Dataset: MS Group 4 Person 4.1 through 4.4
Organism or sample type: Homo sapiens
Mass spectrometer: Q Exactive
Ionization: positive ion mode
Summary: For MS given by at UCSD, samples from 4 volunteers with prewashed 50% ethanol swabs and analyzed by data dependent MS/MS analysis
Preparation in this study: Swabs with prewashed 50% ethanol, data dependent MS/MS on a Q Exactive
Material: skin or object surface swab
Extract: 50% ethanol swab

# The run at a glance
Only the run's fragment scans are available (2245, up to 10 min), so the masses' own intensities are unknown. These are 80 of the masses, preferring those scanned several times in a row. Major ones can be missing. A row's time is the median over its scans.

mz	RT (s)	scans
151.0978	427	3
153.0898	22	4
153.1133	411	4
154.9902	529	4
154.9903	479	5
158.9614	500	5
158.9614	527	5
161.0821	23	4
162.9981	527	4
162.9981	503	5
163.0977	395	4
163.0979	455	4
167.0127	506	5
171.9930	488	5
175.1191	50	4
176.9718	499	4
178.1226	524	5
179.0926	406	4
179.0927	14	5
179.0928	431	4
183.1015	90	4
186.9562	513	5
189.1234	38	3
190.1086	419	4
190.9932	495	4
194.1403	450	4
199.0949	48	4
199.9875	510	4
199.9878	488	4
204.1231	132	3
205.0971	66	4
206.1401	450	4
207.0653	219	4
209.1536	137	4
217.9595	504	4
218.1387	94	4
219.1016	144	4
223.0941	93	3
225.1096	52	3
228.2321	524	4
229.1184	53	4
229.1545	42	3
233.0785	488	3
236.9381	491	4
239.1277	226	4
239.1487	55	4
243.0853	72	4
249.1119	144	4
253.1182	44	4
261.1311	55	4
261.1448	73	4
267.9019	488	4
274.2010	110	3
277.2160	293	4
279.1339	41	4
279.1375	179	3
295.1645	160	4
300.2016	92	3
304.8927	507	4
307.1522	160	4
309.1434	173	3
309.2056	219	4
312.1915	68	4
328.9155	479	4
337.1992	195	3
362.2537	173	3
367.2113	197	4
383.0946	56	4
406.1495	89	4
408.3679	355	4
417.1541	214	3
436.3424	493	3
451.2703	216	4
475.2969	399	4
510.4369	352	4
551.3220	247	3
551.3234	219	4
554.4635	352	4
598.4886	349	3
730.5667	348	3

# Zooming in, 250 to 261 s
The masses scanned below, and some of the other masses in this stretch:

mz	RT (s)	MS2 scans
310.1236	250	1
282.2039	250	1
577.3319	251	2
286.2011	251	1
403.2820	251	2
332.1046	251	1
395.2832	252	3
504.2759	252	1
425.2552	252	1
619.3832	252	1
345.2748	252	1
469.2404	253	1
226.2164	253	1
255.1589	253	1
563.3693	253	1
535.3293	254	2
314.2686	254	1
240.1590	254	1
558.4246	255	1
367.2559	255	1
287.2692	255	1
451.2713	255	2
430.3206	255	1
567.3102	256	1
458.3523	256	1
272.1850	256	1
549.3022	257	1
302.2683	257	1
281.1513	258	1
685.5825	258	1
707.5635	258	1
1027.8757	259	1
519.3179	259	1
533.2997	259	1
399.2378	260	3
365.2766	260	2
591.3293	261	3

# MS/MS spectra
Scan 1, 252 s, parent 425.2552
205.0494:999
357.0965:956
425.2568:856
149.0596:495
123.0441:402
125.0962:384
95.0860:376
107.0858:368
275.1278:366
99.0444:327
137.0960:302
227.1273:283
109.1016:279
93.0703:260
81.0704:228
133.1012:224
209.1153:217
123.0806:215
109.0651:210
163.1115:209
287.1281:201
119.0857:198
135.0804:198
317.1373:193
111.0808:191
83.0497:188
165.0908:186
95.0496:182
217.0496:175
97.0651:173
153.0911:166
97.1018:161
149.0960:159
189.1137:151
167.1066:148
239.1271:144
Small ions: 135.0804 C9H11O+, 133.1012 C10H13+, 125.0962 C8H13O+, 123.0806 C8H11O+, 123.0441 C7H7O2+, 119.0857 C9H11+, 111.0808 C7H11O+, 109.1016 C8H13+, 109.0651 C7H9O+, 107.0858 C8H11+, 99.0444 C5H7O2+, 97.1018 C7H13+, 97.0651 C6H9O+, 95.0860 C7H11+, 95.0496 C6H7O+, 93.0703 C7H9+, 83.0497 C5H7O+, 81.0704 C6H9+.

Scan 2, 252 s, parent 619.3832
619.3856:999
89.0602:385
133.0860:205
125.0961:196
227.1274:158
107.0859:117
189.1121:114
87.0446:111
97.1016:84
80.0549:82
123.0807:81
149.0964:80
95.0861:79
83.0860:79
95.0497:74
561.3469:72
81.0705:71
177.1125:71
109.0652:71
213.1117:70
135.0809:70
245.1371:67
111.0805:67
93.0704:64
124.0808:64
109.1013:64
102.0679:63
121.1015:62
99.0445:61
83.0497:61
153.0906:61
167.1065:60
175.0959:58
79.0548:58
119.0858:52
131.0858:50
Formula candidates: C35H55O9+ 0.72. If C35H55O9+: fragments: 227.1274 C12H19O4+, 213.1117 C11H17O4+, 189.1121 C9H17O4+, 175.0959 C8H15O4+, 167.1065 C10H15O2+, 153.0906 C9H13O2+, 149.0964 C10H13O+, 135.0809 C9H11O+, 131.0858 C10H11+, 125.0961 C8H13O+, 123.0807 C8H11O+, 121.1015 C9H13+, 119.0858 C9H11+, 111.0805 C7H11O+, 109.1013 C8H13+, 109.0652 C7H9O+, 107.0859 C8H11+, 99.0445 C5H7O2+, 97.1016 C7H13+, 95.0861 C7H11+, 95.0497 C6H7O+, 93.0704 C7H9+, 87.0446 C4H7O2+, 83.0860 C6H11+, 83.0497 C5H7O+, 81.0705 C6H9+, 79.0548 C6H7+.

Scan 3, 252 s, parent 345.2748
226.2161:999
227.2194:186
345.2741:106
C18H37N2O4+; most likely C18H36N2O4 as [M+H]+. No structure assigned.
Candidates for C18H36N2O4 [M+H]+, with the chance of each:
CCCCCCCCCCCC(=O)NCCN(CCO)CC(=O)O, p=0.49
CCCCCCCCCCCC(=O)N(CCO)CCNCC(=O)O, p=0.04
something else, p=0.47
Annotated peaks:
226.2161 = C14H28NO+
345.2741 = precursor

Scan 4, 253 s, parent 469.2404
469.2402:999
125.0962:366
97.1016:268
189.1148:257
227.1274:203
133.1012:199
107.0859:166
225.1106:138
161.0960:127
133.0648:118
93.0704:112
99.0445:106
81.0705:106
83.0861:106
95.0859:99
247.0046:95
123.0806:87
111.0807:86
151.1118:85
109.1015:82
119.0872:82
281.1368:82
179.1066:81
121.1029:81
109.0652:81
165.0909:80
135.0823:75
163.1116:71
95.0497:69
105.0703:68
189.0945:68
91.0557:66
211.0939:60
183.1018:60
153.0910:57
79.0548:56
Best ion formula, uncertain: C22H38NaO9+.
Annotated peaks:
79.0548 = C6H7+
81.0705 = C6H9+
83.0861 = C6H11+
93.0704 = C7H9+
95.0497 = C6H7O+
95.0859 = C7H11+
97.1016 = C7H13+
99.0445 = C5H7O2+
105.0703 = C8H9+
107.0859 = C8H11+
109.0652 = C7H9O+
109.1015 = C8H13+
111.0807 = C7H11O+
123.0806 = C8H11O+
125.0962 = C8H13O+
133.0648 = C9H9O+
133.1012 = C10H13+
151.1118 = C10H15O+
153.0910 = C9H13O2+
161.0960 = C11H13O+
163.1116 = C11H15O+
165.0909 = C10H13O2+
179.1066 = C11H15O2+
183.1018 = C10H15O3+
211.0939 = C9H16NaO4+
225.1106 = C10H18NaO4+
227.1274 = C12H19O4+
281.1368 = C13H22NaO5+
469.2402 = precursor

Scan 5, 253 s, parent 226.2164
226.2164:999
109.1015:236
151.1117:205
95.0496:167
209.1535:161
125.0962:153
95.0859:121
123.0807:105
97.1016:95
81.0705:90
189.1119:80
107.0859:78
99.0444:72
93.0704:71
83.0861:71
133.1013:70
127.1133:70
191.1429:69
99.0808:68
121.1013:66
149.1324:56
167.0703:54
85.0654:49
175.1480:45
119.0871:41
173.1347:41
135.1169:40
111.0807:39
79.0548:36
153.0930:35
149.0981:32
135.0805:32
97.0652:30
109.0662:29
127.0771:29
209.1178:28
Best ion formula, uncertain: C14H28NO+. Possibly formed in the source.
Annotated peaks:
79.0548 = C6H7+
81.0705 = C6H9+
83.0861 = C6H11+
85.0654 = C5H9O+
93.0704 = C7H9+
95.0496 = C6H7O+
95.0859 = C7H11+
97.0652 = C6H9O+
97.1016 = C7H13+
99.0808 = C6H11O+
107.0859 = C8H11+
109.1015 = C8H13+
111.0807 = C7H11O+
121.1013 = C9H13+
123.0807 = C8H11O+
125.0962 = C8H13O+
149.1324 = C11H17+
226.2164 = precursor

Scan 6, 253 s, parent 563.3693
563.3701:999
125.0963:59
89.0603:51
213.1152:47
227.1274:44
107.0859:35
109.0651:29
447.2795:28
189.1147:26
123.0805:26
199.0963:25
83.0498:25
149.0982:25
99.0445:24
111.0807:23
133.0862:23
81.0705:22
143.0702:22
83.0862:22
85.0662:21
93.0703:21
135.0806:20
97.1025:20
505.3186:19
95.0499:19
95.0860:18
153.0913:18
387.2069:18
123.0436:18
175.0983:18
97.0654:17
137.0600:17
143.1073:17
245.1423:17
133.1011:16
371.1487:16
Small ions: 143.1073 C8H15O2+, 135.0806 C9H11O+, 133.1011 C10H13+, 133.0862 C6H13O3+, 125.0963 C8H13O+, 123.0805 C8H11O+, 111.0807 C7H11O+, 109.0651 C7H9O+, 107.0859 C8H11+, 99.0445 C5H7O2+, 97.0654 C6H9O+, 95.0860 C7H11+, 95.0499 C6H7O+, 93.0703 C7H9+, 89.0603 C4H9O2+, 83.0862 C6H11+, 83.0498 C5H7O+, 81.0705 C6H9+. Often a marker: 133.0862 (polyethylene glycol unit), 89.0603 (polyethylene glycol unit); isomers are possible. Formula candidates: C31H51N2O7+ 0.49.

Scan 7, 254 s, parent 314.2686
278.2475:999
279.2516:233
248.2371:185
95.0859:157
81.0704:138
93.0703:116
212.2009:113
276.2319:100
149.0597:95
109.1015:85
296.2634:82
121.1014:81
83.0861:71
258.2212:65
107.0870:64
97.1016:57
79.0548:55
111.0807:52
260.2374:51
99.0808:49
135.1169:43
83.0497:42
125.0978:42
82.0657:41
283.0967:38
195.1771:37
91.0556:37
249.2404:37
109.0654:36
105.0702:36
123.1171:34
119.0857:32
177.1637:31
C18H36NO3+; most likely C18H35NO3 as [M+H]+. No structure assigned.
Annotated peaks:
79.0548 = C6H7+
81.0704 = C6H9+
82.0657 = C5H8N+
83.0497 = C5H7O+
83.0861 = C6H11+
93.0703 = C7H9+
95.0859 = C7H11+
97.1016 = C7H13+
99.0808 = C6H11O+
109.1015 = C8H13+
111.0807 = C7H11O+
121.1014 = C9H13+
135.1169 = C10H15+
212.2009 = C13H26NO+
248.2371 = C17H30N+
260.2374 = C18H30N+
278.2475 = C18H32NO+

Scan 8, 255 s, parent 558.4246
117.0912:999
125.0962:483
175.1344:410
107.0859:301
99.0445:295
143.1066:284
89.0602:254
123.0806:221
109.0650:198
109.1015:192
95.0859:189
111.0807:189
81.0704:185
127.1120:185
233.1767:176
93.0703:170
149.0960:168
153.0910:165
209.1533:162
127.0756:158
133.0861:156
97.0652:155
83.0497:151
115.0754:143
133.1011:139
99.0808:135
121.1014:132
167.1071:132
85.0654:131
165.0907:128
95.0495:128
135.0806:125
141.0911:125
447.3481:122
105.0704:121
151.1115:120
Small ions: 143.1066 C8H15O2+, 141.0911 C8H13O2+, 135.0806 C9H11O+, 133.1011 C10H13+, 133.0861 C6H13O3+, 127.1120 C8H15O+, 127.0756 C7H11O2+, 125.0962 C8H13O+, 123.0806 C8H11O+, 121.1014 C9H13+, 117.0912 C6H13O2+, 115.0754 C6H11O2+, 111.0807 C7H11O+, 109.1015 C8H13+, 109.0650 C7H9O+, 107.0859 C8H11+, 105.0704 C8H9+, 99.0808 C6H11O+, 99.0445 C5H7O2+, 97.0652 C6H9O+, 95.0859 C7H11+, 95.0495 C6H7O+, 93.0703 C7H9+, 89.0602 C4H9O2+, 85.0654 C5H9O+, 83.0497 C5H7O+, 81.0704 C6H9+. Often a marker: 133.0861 (polyethylene glycol unit), 89.0602 (polyethylene glycol unit); isomers are possible.

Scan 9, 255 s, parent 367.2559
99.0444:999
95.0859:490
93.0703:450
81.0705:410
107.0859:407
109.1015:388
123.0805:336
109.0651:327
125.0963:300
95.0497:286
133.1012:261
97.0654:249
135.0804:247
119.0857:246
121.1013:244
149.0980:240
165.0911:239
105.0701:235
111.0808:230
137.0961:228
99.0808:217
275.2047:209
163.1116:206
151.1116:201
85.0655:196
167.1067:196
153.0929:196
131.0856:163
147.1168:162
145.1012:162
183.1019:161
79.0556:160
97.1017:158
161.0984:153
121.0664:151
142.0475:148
Elutes with scan 3, and the two masses fit one molecule, C18H36N2O4, as [M+H]+ there and [M+Na]+ here. From this scan alone: Small ions: 147.1168 C11H15+, 145.1012 C11H13+, 137.0961 C9H13O+, 135.0804 C9H11O+, 133.1012 C10H13+, 131.0856 C10H11+, 125.0963 C8H13O+, 123.0805 C8H11O+, 121.1013 C9H13+, 119.0857 C9H11+, 111.0808 C7H11O+, 109.1015 C8H13+, 109.0651 C7H9O+, 107.0859 C8H11+, 105.0701 C8H9+, 99.0808 C6H11O+, 99.0444 C5H7O2+, 97.1017 C7H13+, 97.0654 C6H9O+, 95.0859 C7H11+, 95.0497 C6H7O+, 93.0703 C7H9+, 85.0655 C5H9O+, 81.0705 C6H9+.

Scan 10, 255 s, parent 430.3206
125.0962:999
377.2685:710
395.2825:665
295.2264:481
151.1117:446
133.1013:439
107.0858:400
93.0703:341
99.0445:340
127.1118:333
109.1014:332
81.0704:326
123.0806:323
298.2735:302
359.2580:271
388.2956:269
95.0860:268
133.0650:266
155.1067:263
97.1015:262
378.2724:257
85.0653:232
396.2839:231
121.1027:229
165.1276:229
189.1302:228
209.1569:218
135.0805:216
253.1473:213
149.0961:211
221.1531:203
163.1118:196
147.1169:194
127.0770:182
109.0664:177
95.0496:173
Neutral losses: H2O + NH3 to 395.2825. Small ions: 165.1276 C11H17O+, 163.1118 C11H15O+, 155.1067 C9H15O2+, 151.1117 C10H15O+, 149.0961 C10H13O+, 147.1169 C11H15+, 135.0805 C9H11O+, 133.1013 C10H13+, 127.1118 C8H15O+, 125.0962 C8H13O+, 123.0806 C8H11O+, 109.1014 C8H13+, 107.0858 C8H11+, 99.0445 C5H7O2+, 97.1015 C7H13+, 95.0860 C7H11+, 95.0496 C6H7O+, 93.0703 C7H9+, 85.0653 C5H9O+, 81.0704 C6H9+.

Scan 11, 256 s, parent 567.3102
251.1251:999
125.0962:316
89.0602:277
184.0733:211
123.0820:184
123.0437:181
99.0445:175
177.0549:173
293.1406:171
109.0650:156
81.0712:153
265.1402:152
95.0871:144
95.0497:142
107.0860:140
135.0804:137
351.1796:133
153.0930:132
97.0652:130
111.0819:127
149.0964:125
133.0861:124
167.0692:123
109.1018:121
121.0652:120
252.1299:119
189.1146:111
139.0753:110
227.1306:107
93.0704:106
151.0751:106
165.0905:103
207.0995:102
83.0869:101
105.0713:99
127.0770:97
Small ions: 149.0964 C10H13O+, 135.0804 C9H11O+, 133.0861 C6H13O3+, 125.0962 C8H13O+, 121.0652 C8H9O+, 109.1018 C8H13+, 109.0650 C7H9O+, 107.0860 C8H11+, 99.0445 C5H7O2+, 97.0652 C6H9O+, 95.0497 C6H7O+, 93.0704 C7H9+, 89.0602 C4H9O2+. Often a marker: 89.0602 (polyethylene glycol unit); isomers are possible.

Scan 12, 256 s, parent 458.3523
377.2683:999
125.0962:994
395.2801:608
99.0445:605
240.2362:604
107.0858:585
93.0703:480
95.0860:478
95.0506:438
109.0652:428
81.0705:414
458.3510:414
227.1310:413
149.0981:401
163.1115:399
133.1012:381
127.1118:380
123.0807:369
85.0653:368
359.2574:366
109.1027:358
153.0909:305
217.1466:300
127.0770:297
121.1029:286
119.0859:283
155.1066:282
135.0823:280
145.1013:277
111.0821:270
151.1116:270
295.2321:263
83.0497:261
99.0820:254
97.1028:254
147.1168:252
Small ions: 155.1066 C9H15O2+, 147.1168 C11H15+, 145.1013 C11H13+, 133.1012 C10H13+, 127.1118 C8H15O+, 125.0962 C8H13O+, 123.0807 C8H11O+, 119.0859 C9H11+, 109.0652 C7H9O+, 107.0858 C8H11+, 99.0445 C5H7O2+, 95.0860 C7H11+, 93.0703 C7H9+, 85.0653 C5H9O+, 83.0497 C5H7O+, 81.0705 C6H9+.

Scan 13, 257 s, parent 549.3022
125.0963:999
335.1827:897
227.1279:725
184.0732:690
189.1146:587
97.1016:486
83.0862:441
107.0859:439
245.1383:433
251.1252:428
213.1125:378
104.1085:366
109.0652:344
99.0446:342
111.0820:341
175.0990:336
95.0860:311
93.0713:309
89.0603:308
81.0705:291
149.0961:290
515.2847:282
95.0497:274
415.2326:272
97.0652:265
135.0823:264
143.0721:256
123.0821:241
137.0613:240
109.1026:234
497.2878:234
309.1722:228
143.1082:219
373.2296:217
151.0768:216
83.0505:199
Small ions: 149.0961 C10H13O+, 125.0963 C8H13O+, 109.0652 C7H9O+, 107.0859 C8H11+, 99.0446 C5H7O2+, 97.1016 C7H13+, 97.0652 C6H9O+, 95.0860 C7H11+, 95.0497 C6H7O+, 89.0603 C4H9O2+, 83.0862 C6H11+, 81.0705 C6H9+. Often a marker: 89.0603 (polyethylene glycol unit); isomers are possible.

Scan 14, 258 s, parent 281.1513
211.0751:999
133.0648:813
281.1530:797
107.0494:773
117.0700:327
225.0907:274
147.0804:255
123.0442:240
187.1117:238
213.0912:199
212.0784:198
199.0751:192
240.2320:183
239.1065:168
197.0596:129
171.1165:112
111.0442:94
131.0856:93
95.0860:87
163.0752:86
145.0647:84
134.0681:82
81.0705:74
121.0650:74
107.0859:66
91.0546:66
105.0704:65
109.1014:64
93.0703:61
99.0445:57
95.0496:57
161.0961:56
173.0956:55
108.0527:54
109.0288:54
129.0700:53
Best ion formula, uncertain: C12H26O5P+. Another ion of the same compound would help confirm this.

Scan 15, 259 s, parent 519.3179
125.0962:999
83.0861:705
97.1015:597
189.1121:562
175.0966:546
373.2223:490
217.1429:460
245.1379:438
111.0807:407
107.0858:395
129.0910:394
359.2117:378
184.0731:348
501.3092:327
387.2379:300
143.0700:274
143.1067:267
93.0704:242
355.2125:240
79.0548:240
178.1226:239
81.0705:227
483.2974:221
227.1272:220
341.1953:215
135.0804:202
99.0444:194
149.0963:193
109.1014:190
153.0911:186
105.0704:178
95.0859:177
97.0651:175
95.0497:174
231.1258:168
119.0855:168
Neutral losses: H2O to 501.3092, 2 H2O to 483.2974. Formula candidates: C26H47O10+ 0.67; C27H43N4O6+ 0.15. The first would be C26H46O10 as [M+H]+. If C26H47O10+: fragments: 483.2974 C26H43O8+, 387.2379 C20H35O7+, 373.2223 C19H33O7+, 355.2125 C19H31O6+, 341.1953 C18H29O6+, 245.1379 C12H21O5+, 227.1272 C12H19O4+, 217.1429 C11H21O4+, 189.1121 C9H17O4+, 175.0966 C8H15O4+, 153.0911 C9H13O2+, 149.0963 C10H13O+, 143.1067 C8H15O2+, 143.0700 C7H11O3+, 135.0804 C9H11O+, 129.0910 C7H13O2+, 125.0962 C8H13O+, 119.0855 C9H11+, 111.0807 C7H11O+, 109.1014 C8H13+, 107.0858 C8H11+, 105.0704 C8H9+, 99.0444 C5H7O2+, 97.1015 C7H13+, 97.0651 C6H9O+, 95.0859 C7H11+, 95.0497 C6H7O+, 93.0704 C7H9+, 83.0861 C6H11+, 81.0705 C6H9+, 79.0548 C6H7+.

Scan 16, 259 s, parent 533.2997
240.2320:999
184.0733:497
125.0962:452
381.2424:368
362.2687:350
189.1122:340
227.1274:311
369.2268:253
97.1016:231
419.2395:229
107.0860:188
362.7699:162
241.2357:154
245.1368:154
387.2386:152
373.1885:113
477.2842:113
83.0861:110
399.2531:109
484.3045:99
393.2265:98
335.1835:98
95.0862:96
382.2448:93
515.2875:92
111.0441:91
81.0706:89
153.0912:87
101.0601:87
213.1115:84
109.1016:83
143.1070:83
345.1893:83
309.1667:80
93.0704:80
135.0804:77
Small ions: 143.1070 C8H15O2+, 135.0804 C9H11O+, 125.0962 C8H13O+, 111.0441 C6H7O2+, 109.1016 C8H13+, 107.0860 C8H11+, 101.0601 C5H9O2+, 97.1016 C7H13+, 95.0862 C7H11+, 93.0704 C7H9+, 83.0861 C6H11+, 81.0706 C6H9+.

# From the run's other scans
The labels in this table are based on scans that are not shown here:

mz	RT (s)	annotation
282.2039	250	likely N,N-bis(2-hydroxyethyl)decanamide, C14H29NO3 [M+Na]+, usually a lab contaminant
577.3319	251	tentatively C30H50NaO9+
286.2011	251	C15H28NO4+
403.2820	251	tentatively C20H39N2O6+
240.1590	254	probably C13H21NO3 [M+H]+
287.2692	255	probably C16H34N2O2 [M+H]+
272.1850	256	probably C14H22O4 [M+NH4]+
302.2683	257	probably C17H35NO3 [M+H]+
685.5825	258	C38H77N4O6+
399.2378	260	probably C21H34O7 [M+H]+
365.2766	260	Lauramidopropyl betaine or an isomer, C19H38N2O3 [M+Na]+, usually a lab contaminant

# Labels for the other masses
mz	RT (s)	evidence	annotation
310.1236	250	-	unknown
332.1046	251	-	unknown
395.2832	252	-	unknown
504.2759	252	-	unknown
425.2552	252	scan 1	unknown
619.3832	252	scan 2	unknown
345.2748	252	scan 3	probably C18H36N2O4 [M+H]+
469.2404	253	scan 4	tentatively C22H38NaO9+
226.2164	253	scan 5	tentatively C14H28NO+
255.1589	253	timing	probably [M+H]+ of the molecule that gives 272.1850 (C14H22O4)
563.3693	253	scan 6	unknown
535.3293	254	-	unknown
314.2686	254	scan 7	probably C18H35NO3 [M+H]+
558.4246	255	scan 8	unknown
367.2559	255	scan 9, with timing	probably [M+Na]+ of the molecule that gives 345.2748 (C18H36N2O4)
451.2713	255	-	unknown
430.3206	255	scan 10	unknown
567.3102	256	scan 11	unknown
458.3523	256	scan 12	unknown
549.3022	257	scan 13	unknown
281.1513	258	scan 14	tentatively C12H26O5P+
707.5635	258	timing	probably [2M+Na]+ of the molecule that gives 365.2766 (Lauramidopropyl betaine or an isomer), usually a lab contaminant
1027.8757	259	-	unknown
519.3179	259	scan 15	unknown
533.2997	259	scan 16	unknown
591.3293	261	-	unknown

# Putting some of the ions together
- At 252 s, 2 masses probably come from one molecule, C18H36N2O4: 345.2748 [M+H]+ and 367.2559 [M+Na]+.
- At 256 s, 2 masses probably come from one molecule, C14H22O4: 272.1850 [M+NH4]+ and 255.1589 [M+H]+.
- At 260 s, 2 masses probably come from one molecule, Lauramidopropyl betaine or an isomer (C19H38N2O3), usually a lab contaminant: 365.2766 [M+Na]+ and 707.5635 [2M+Na]+.